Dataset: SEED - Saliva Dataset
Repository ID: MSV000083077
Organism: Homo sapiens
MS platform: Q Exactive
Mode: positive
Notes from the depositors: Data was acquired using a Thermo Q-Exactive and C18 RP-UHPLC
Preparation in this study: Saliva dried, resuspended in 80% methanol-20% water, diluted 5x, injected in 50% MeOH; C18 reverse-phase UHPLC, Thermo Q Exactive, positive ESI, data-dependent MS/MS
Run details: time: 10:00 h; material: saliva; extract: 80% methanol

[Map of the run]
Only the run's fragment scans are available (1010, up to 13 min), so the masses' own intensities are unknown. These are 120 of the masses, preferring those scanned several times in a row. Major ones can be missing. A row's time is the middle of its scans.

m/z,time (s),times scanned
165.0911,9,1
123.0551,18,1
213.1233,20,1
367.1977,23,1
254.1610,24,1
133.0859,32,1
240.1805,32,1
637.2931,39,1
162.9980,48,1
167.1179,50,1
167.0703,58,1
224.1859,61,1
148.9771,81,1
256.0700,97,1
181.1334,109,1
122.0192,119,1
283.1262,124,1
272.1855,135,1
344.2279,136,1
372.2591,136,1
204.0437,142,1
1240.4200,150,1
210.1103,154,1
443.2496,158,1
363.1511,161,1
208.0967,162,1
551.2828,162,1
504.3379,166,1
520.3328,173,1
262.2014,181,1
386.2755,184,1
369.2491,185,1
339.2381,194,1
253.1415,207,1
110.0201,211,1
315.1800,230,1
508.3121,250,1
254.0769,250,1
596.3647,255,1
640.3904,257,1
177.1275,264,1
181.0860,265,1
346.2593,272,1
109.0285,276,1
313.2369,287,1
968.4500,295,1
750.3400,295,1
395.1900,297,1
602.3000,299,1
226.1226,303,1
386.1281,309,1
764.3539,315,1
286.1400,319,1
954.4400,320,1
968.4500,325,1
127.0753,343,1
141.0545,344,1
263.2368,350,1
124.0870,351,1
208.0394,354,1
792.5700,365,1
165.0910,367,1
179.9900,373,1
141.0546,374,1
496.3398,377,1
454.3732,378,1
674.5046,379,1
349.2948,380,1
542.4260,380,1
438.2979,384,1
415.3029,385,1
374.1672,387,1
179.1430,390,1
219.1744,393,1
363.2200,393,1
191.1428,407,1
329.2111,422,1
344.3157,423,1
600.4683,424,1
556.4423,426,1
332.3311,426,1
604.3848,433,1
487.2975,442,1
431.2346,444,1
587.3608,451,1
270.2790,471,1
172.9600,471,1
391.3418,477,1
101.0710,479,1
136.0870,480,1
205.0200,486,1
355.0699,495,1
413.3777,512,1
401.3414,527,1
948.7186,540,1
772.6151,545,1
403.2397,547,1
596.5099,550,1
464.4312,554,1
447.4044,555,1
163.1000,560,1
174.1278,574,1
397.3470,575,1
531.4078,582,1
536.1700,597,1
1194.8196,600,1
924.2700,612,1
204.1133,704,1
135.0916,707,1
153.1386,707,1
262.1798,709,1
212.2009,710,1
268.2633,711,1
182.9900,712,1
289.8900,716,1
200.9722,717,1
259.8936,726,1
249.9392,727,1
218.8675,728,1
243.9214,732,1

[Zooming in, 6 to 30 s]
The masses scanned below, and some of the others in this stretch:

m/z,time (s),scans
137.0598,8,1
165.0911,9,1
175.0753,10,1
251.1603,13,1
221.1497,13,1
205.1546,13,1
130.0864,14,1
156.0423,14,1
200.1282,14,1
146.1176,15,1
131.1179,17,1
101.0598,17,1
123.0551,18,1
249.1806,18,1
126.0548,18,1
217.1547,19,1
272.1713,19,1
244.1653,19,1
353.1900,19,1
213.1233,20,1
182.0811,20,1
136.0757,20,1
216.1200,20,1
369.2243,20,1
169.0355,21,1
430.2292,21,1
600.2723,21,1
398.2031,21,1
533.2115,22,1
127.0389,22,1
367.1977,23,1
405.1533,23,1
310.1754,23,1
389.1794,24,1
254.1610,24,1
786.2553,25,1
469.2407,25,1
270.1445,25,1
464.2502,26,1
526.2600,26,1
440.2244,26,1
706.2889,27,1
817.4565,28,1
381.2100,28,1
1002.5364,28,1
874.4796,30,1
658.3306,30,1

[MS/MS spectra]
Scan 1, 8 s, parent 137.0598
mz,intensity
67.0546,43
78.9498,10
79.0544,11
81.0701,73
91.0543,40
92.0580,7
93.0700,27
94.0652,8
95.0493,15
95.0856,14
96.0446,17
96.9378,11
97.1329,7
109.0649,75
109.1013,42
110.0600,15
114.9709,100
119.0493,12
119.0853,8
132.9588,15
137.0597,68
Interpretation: Ion formula C8H9O2+; adduct and structure open. Estimated probability 0.99.
Fragment ions:
67.0546 C5H7+ (C3H2O2 lost)
79.0544 C6H7+ (C2H2O2 lost)
81.0701 C6H9+ (C2O2 lost)
91.0543 C7H7+ (CH2O2 lost)
93.0700 C7H9+ (CO2 lost)
95.0493 C6H7O+ (C2H2O lost)
109.0649 C7H9O+ (CO lost)
119.0493 C8H7O+ (H2O lost)
137.0597 C8H9O2+ precursor

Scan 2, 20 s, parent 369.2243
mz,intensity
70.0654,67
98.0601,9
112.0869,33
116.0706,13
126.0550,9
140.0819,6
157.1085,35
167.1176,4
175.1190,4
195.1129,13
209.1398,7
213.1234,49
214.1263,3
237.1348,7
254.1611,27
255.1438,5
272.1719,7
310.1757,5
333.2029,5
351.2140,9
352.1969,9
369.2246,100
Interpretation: Likely H-arg-pro-pro-oh sulfate salt, NC(N)=NCCCC(N)C(=O)N1CCCC1C(=O)N1CCCC1C(=O)O or a close isomer (C16H28N6O4, [M+H]+). Estimated probability 0.75.
Fragment ions:
70.0654 C4H8N+
98.0601 C5H8NO+
112.0869 C5H10N3+
116.0706 C5H10NO2+
126.0550 C6H8NO2+
140.0819 C6H10N3O+
157.1085 C6H13N4O+
167.1176 C9H15N2O+
175.1190 C6H15N4O2+
195.1129 C10H15N2O2+
209.1398 C10H17N4O+
213.1234 C10H17N2O3+
237.1348 C11H17N4O2+
254.1611 C11H20N5O2+
272.1719 C11H22N5O3+ (C5H7NO lost)
310.1757 C15H24N3O4+ (CH5N3 lost)
333.2029 C16H25N6O2+ (2 H2O lost)
351.2140 C16H27N6O3+ (H2O lost)
352.1969 C16H26N5O4+ (NH3 lost)
369.2246 C16H29N6O4+ precursor

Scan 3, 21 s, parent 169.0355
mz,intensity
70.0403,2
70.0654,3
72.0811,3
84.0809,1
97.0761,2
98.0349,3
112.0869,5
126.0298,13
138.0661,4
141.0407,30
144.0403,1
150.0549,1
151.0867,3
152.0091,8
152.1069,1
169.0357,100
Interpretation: Tentatively Uric acid, O=c1[nH]c(=O)c2[nH]c(O)nc2[nH]1 (C5H4N4O3, [M+H]+). This scan alone may not settle the call. Estimated probability 0.54.
Fragment ions:
98.0349 C3H4N3O+ (C2HNO2 lost)
126.0298 C4H4N3O2+ (HNCO lost)
141.0407 C4H5N4O2+ (CO lost)
169.0357 C5H5N4O3+ precursor
Ranked candidates for C5H4N4O3 [M+H]+:
0.54 Uric acid, O=c1[nH]c(=O)c2[nH]c(O)nc2[nH]1
0.03 2,4-dihydro-1H-pyrazolo[4,3-d]pyrimidine-3,5,7-trione, O=c1[nH]c(=O)c2[nH][nH]c(=O)c2[nH]1
0.43 none of these

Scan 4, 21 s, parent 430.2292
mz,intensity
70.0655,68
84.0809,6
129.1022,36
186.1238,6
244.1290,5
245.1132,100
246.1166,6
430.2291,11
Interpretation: Ion C18H32N5O7+, likely [M+H]+ of C18H31N5O7; structure open. Estimated probability 1.00.
Fragment ions:
70.0655 C4H8N+
84.0809 C5H10N+
129.1022 C6H13N2O+
186.1238 C8H16N3O2+
244.1290 C10H18N3O4+
245.1132 C10H17N2O5+
430.2291 C18H32N5O7+ precursor
Ranked candidates for C18H31N5O7 [M+H]+:
0.19 NCCCCC(NC(=O)CN)C(=O)N1CCCC1C(=O)NC(CCC(=O)O)C(=O)O (in silico)
0.81 none of these

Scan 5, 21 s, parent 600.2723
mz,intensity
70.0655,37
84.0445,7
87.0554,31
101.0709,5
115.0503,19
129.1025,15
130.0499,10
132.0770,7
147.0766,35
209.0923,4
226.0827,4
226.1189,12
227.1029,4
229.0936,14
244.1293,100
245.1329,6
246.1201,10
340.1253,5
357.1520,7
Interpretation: Ion C23H38N9O10+, likely [M+H]+ of C23H37N9O10; structure open. Estimated probability 0.91.
Fragment ions:
70.0655 C4H8N+
84.0445 C4H6NO+
87.0554 C3H7N2O+
101.0709 C4H9N2O+
115.0503 C4H7N2O2+
129.1025 C6H13N2O+
130.0499 C5H8NO3+
132.0770 C4H10N3O2+
147.0766 C5H11N2O3+
209.0923 C10H13N2O3+
226.1189 C10H16N3O3+
227.1029 C10H15N2O4+
229.0936 C8H13N4O4+
244.1293 C10H18N3O4+
246.1201 C8H16N5O4+

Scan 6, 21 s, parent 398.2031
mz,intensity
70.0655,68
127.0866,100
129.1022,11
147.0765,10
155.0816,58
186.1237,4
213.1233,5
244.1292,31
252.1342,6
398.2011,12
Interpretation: Ion C17H28N5O6+, likely [M+H]+ of C17H27N5O6; structure open. Estimated probability 1.00. Class: Polypeptides.
Fragment ions:
70.0655 C4H8N+
127.0866 C6H11N2O+
129.1022 C6H13N2O+
147.0765 C5H11N2O3+
155.0816 C7H11N2O2+
186.1237 C8H16N3O2+
213.1233 C10H17N2O3+
244.1292 C10H18N3O4+
252.1342 C12H18N3O3+
398.2011 C17H28N5O6+ precursor
Ranked candidates for C17H27N5O6 [M+H]+:
0.22 NCC(=O)N1CCCC1C(=O)N1CCCC1C(=O)NC(CCC(N)=O)C(=O)O (in silico)
0.78 none of these

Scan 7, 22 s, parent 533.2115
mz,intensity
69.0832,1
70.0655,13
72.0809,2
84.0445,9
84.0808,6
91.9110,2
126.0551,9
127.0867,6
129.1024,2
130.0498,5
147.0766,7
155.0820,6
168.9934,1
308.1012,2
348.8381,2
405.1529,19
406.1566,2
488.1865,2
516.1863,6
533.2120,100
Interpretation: Tentative composition C25H30N6NaO6+. Estimated probability 0.76.
Fragment ions:
70.0655 C4H8N+
72.0809 C4H10N+
84.0445 C4H6NO+
84.0808 C5H10N+
126.0551 C6H8NO2+
127.0867 C6H11N2O+
129.1024 C6H13N2O+
130.0498 C5H8NO3+
147.0766 C5H11N2O3+
155.0820 C7H11N2O2+
308.1012 C15H15N3NaO3+
516.1863 C25H27N5NaO6+ (NH3 lost)
533.2120 C25H30N6NaO6+ precursor
Ranked candidates for C25H30N6O6 [M+Na]+:
0.11 CC(N)C(=O)NCC(=O)N1CCCC1C(=O)NC(Cc1ccccc1)C(=O)Nc1ccc([N+](=O)[O-])cc1
0.89 none of these

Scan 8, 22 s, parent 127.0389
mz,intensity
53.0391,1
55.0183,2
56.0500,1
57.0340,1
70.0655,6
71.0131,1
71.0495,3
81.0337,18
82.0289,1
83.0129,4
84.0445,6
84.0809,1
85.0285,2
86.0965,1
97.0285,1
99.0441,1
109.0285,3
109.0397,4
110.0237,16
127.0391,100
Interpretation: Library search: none. No confident formula. Mass differences fit H2O to 109.0285, CH2O2 to 81.0337. Low-mass fragments fit 109.0285 C6H5O2+, 99.0441 C5H7O2+, 85.0285 C4H5O2+, 83.0129 C4H3O2+, 82.0289 C4H4NO+, 81.0337 C5H5O+, 71.0495 C4H7O+, 57.0340 C3H5O+, 55.0183 C3H3O+, 53.0391 C4H5+.

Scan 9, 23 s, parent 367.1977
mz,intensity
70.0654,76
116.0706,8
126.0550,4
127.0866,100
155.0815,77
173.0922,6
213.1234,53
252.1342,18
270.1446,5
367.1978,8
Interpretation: [M+H]+ of C17H26N4O5; a weak lead is NCC(=O)N1CCCC1C(=O)N1CCCC1C(=O)N1CCCC1C(=O)O or something close to it. Estimated probability 0.65. Class: Polypeptides.
Fragment ions:
70.0654 C4H8N+
116.0706 C5H10NO2+
126.0550 C6H8NO2+
127.0866 C6H11N2O+
155.0815 C7H11N2O2+
173.0922 C7H13N2O3+
213.1234 C10H17N2O3+
252.1342 C12H18N3O3+
270.1446 C12H20N3O4+ (C5H7NO lost)
367.1978 C17H27N4O5+ precursor

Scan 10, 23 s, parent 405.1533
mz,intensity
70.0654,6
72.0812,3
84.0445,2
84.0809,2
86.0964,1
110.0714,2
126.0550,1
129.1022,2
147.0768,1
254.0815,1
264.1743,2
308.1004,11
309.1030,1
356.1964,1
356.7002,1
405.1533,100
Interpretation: Appears at about the same time as scan 9, and together they fit one molecule, C17H26N4O5, as [M+H]+ there and [M+K]+ here. So this ion is probably C17H26KN4O5+.
Fragment ions:
70.0654 C4H8N+
72.0812 C4H10N+
84.0445 C4H6NO+
84.0809 C5H10N+
86.0964 C5H12N+
110.0714 C5H8N3+
126.0550 C6H8NO2+
129.1022 C6H13N2O+
147.0768 C5H11N2O3+
254.0815 C15H12NO3+
308.1004 C12H19KN3O4+ (C5H7NO lost)
405.1533 C17H26KN4O5+ precursor

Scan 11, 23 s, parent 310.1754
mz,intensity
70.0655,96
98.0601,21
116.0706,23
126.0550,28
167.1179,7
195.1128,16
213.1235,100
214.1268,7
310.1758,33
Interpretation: Likely Pro-Pro-Pro, O=C(O)C1CCCN1C(=O)C1CCCN1C(=O)C1CCCN1 or a close isomer (C15H23N3O4, [M+H]+). Estimated probability 0.79. Class: Polypeptides.
Fragment ions:
70.0655 C4H8N+
98.0601 C5H8NO+
116.0706 C5H10NO2+
126.0550 C6H8NO2+
167.1179 C9H15N2O+
195.1128 C10H15N2O2+
213.1235 C10H17N2O3+ (C5H7NO lost)
310.1758 C15H24N3O4+ precursor

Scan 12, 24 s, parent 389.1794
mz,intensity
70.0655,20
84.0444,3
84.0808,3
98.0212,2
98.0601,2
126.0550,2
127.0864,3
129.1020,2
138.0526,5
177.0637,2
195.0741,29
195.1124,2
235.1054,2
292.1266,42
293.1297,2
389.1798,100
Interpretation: Comes out with scan 9, and the two masses fit one molecule, C17H26N4O5, as [M+H]+ there and [M+Na]+ here. [M+Na]+ of C17H26N4O5; a weak lead is NCC(=O)N1CCCC1C(=O)N1CCCC1C(=O)N1CCCC1C(=O)O or something close to it. Estimated probability 0.53.
Fragment ions:
70.0655 C4H8N+
84.0444 C4H6NO+
84.0808 C5H10N+
98.0212 C2H5NNaO2+
98.0601 C5H8NO+
126.0550 C6H8NO2+
127.0864 C6H11N2O+
129.1020 C6H13N2O+
138.0526 C5H9NNaO2+
177.0637 C7H10N2NaO2+
195.0741 C7H12N2NaO3+
195.1124 C10H15N2O2+
235.1054 C10H16N2NaO3+
292.1266 C12H19N3NaO4+ (C5H7NO lost)
389.1798 C17H26N4NaO5+ precursor

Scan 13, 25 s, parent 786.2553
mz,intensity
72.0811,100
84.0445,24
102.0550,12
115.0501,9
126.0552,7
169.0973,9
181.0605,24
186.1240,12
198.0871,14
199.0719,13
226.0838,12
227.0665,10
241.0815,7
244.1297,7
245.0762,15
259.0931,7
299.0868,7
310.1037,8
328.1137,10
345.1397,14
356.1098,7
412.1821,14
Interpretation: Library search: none. No confident formula. Low-mass fragments fit 169.0973 C8H13N2O2+, 126.0552 C6H8NO2+, 115.0501 C4H7N2O2+, 102.0550 C4H8NO2+, 84.0445 C4H6NO+, 72.0811 C4H10N+. Often a marker: 84.0445 (glutamate or glutamine fragment); isomers are possible.

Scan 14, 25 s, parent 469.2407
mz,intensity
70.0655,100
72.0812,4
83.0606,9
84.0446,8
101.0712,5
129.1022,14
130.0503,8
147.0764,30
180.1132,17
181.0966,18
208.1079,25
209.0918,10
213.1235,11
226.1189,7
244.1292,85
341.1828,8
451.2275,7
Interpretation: Ion C20H33N6O7+, likely [M+H]+ of C20H32N6O7; structure open. Estimated probability 0.99.
Fragment ions:
70.0655 C4H8N+
72.0812 C4H10N+
83.0606 C4H7N2+
84.0446 C4H6NO+
101.0712 C4H9N2O+
129.1022 C6H13N2O+
130.0503 C5H8NO3+
147.0764 C5H11N2O3+
180.1132 C9H14N3O+
181.0966 C9H13N2O2+
208.1079 C10H14N3O2+
209.0918 C10H13N2O3+
213.1235 C10H17N2O3+
226.1189 C10H16N3O3+
244.1292 C10H18N3O4+
341.1828 C15H25N4O5+
Ranked candidates for C20H32N6O7 [M+H]+:
0.22 NC(=O)CCC(N)C(=O)N1CCCC1C(=O)N1CCCC1C(=O)NC(CCC(N)=O)C(=O)O (in silico)
0.78 none of these

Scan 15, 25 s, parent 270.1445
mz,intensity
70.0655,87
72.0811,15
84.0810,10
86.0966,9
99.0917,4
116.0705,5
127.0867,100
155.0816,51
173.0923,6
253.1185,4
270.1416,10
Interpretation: Ion formula C12H20N3O4+; adduct and structure open. Estimated probability 1.00. Class: Polypeptides.
Fragment ions:
70.0655 C4H8N+
72.0811 C4H10N+
84.0810 C5H10N+
86.0966 C5H12N+
99.0917 C5H11N2+
116.0705 C5H10NO2+
127.0867 C6H11N2O+
155.0816 C7H11N2O2+
173.0923 C7H13N2O3+ (C5H7NO lost)
253.1185 C12H17N2O4+ (NH3 lost)

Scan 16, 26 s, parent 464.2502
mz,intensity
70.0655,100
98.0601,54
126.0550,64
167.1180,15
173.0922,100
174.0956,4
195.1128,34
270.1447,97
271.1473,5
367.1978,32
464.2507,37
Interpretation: Likely O=C(O)CNC(=O)C1CCCN1C(=O)C1CCCN1C(=O)C1CCCN1C(=O)C1CCCN1 or a close isomer (C22H33N5O6, [M+H]+). Estimated probability 0.74. Class: Polypeptides.
Fragment ions:
70.0655 C4H8N+
98.0601 C5H8NO+
126.0550 C6H8NO2+
167.1180 C9H15N2O+
173.0922 C7H13N2O3+
195.1128 C10H15N2O2+
270.1447 C12H20N3O4+
367.1978 C17H27N4O5+ (C5H7NO lost)
464.2507 C22H34N5O6+ precursor

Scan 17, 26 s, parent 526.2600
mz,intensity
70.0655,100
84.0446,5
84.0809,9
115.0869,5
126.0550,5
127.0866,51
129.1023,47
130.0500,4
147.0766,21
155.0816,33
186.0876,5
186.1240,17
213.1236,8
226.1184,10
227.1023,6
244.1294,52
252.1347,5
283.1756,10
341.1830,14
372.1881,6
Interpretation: Ion C22H36N7O8+, likely [M+H]+ of C22H35N7O8; structure open. Estimated probability 0.98.
Fragment ions:
70.0655 C4H8N+
84.0446 C4H6NO+
84.0809 C5H10N+
115.0869 C5H11N2O+
126.0550 C6H8NO2+
127.0866 C6H11N2O+
129.1023 C6H13N2O+
130.0500 C5H8NO3+
147.0766 C5H11N2O3+
155.0816 C7H11N2O2+
186.0876 C7H12N3O3+
186.1240 C8H16N3O2+
213.1236 C10H17N2O3+
226.1184 C10H16N3O3+
227.1023 C10H15N2O4+
244.1294 C10H18N3O4+
252.1347 C12H18N3O3+
341.1830 C15H25N4O5+
372.1881 C15H26N5O6+
Ranked candidates for C22H35N7O8 [M+H]+:
0.22 NCC(=O)N1CCCC1C(=O)N1CCCC1C(=O)NC(CCC(N)=O)C(=O)NC(CCC(N)=O)C(=O)O (in silico)
0.78 none of these

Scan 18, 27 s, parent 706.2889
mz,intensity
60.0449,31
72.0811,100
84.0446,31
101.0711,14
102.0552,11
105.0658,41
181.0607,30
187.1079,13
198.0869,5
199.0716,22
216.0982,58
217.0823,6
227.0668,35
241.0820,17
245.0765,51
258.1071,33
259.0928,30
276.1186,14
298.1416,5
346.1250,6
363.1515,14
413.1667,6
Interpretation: Ion C27H44N7O15+, likely [M+H]+ of C27H43N7O15; structure open. Estimated probability 0.98.
Fragment ions:
60.0449 C2H6NO+
72.0811 C4H10N+
84.0446 C4H6NO+
101.0711 C4H9N2O+
102.0552 C4H8NO2+
105.0658 C3H9N2O2+
181.0607 C8H9N2O3+
187.1079 C8H15N2O3+
198.0869 C8H12N3O3+
199.0716 C8H11N2O4+
216.0982 C8H14N3O4+
217.0823 C8H13N2O5+
241.0820 C10H13N2O5+
245.0765 C9H13N2O6+
258.1071 C8H14N6O4+•
259.0928 C10H15N2O6+
276.1186 C10H18N3O6+
298.1416 C14H16N7O+
363.1515 C13H23N4O8+

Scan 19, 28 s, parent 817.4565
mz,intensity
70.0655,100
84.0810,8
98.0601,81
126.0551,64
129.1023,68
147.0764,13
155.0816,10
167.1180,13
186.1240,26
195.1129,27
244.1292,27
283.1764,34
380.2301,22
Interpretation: Tentative composition C38H61N10O10+. Estimated probability 0.90. Class: Polypeptides.
Fragment ions:
70.0655 C4H8N+
84.0810 C5H10N+
98.0601 C5H8NO+
126.0551 C6H8NO2+
129.1023 C6H13N2O+
147.0764 C5H11N2O3+
155.0816 C7H11N2O2+
167.1180 C9H15N2O+
186.1240 C8H16N3O2+
195.1129 C10H15N2O2+
244.1292 C10H18N3O4+

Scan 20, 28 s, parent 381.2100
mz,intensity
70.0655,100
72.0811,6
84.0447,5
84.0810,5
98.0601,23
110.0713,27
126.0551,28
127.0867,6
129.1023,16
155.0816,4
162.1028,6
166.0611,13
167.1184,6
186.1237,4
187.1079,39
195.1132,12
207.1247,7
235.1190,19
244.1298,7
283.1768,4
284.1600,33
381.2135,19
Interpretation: Tentative composition C16H30N4NaO5+. Another ion of the same compound would help confirm this. Estimated probability 0.62.
Fragment ions:
70.0655 C4H8N+
72.0811 C4H10N+
84.0447 C4H6NO+
84.0810 C5H10N+
98.0601 C5H8NO+
110.0713 C5H8N3+
126.0551 C6H8NO2+
127.0867 C6H11N2O+
129.1023 C6H13N2O+
155.0816 C7H11N2O2+
162.1028 C9H12N3+
166.0611 C7H8N3O2+
167.1184 C9H15N2O+
186.1237 C8H16N3O2+
187.1079 C8H15N2O3+
195.1132 C10H15N2O2+
207.1247 C10H15N4O+
244.1298 C10H18N3O4+
283.1768 C13H23N4O3+ (C3H7NaO2 lost)
284.1600 C13H22N3O4+ (C3H8NNaO lost)
381.2135 C16H30N4NaO5+ precursor

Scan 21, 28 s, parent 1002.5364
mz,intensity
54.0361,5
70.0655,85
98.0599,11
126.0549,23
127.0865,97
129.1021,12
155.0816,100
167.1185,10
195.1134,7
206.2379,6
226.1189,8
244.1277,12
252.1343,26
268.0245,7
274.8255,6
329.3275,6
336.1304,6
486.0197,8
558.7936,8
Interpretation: Tentative composition C45H72N13O13+. Estimated probability 0.70.
Fragment ions:
70.0655 C4H8N+
98.0599 C5H8NO+
126.0549 C6H8NO2+
127.0865 C6H11N2O+
129.1021 C6H13N2O+
155.0816 C7H11N2O2+
167.1185 C9H15N2O+
195.1134 C10H15N2O2+
226.1189 C10H16N3O3+
252.1343 C12H18N3O3+
329.3275 C18H41N4O+

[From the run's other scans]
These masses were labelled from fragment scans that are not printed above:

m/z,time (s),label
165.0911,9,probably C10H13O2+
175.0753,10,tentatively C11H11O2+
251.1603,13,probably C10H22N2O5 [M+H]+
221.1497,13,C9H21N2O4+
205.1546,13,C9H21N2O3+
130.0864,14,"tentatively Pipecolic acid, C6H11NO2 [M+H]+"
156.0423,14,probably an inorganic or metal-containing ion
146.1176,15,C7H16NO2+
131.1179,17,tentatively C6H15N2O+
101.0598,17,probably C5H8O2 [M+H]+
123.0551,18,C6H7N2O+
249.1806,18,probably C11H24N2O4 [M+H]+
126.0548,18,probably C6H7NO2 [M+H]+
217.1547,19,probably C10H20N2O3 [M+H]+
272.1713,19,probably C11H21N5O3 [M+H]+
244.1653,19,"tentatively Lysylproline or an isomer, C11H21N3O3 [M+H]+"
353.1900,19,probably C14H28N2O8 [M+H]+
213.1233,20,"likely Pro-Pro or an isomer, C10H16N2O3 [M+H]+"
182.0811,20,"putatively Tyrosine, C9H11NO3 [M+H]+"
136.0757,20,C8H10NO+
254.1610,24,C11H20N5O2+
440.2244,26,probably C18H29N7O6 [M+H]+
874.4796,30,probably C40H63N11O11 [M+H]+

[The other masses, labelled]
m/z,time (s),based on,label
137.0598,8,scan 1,C8H9O2+
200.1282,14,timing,probably [M+H-NH3]+ of the molecule that gives 217.1547 (C10H20N2O3)
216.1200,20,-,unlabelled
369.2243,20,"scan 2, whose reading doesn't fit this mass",unlabelled
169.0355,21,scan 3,"tentatively Uric acid, C5H4N4O3 [M+H]+"
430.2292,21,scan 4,probably C18H31N5O7 [M+H]+
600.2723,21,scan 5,probably C23H37N9O10 [M+H]+
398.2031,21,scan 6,probably C17H27N5O6 [M+H]+
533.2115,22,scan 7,tentatively C25H30N6NaO6+
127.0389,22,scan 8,unlabelled
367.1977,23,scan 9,"tentatively NCC(=O)N1CCCC1C(=O)N1CCCC1C(=O)N1CCCC1C(=O)O or an isomer, C17H26N4O5 [M+H]+"
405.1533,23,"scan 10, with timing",probably [M+K]+ of the molecule that gives 367.1977 (tentatively NCC(=O)N1CCCC1C(=O)N1CCCC1C(=O)N1CCCC1C(=O)O or an isomer)
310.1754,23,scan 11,"likely Pro-Pro-Pro or an isomer, C15H23N3O4 [M+H]+"
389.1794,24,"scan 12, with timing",probably [M+Na]+ of the molecule that gives 367.1977 (tentatively NCC(=O)N1CCCC1C(=O)N1CCCC1C(=O)N1CCCC1C(=O)O or an isomer)
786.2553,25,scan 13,unlabelled
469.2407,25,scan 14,probably C20H32N6O7 [M+H]+
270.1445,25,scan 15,C12H20N3O4+
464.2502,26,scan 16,"likely O=C(O)CNC(=O)C1CCCN1C(=O)C1CCCN1C(=O)C1CCCN1C(=O)C1CCCN1 or an isomer, C22H33N5O6 [M+H]+"
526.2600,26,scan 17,probably C22H35N7O8 [M+H]+
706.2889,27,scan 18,probably C27H43N7O15 [M+H]+
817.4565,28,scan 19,tentatively C38H61N10O10+
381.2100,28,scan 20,tentatively C16H30N4NaO5+
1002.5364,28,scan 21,tentatively C45H72N13O13+
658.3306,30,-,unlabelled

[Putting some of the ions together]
- At 19 s, 2 masses probably come from one molecule, C10H20N2O3: 217.1547 [M+H]+ and 200.1282 [M+H-NH3]+.
- At 23 s, 3 masses probably come from one molecule, tentatively NCC(=O)N1CCCC1C(=O)N1CCCC1C(=O)N1CCCC1C(=O)O or an isomer (C17H26N4O5): 367.1977 [M+H]+, 389.1794 [M+Na]+ and 405.1533 [M+K]+.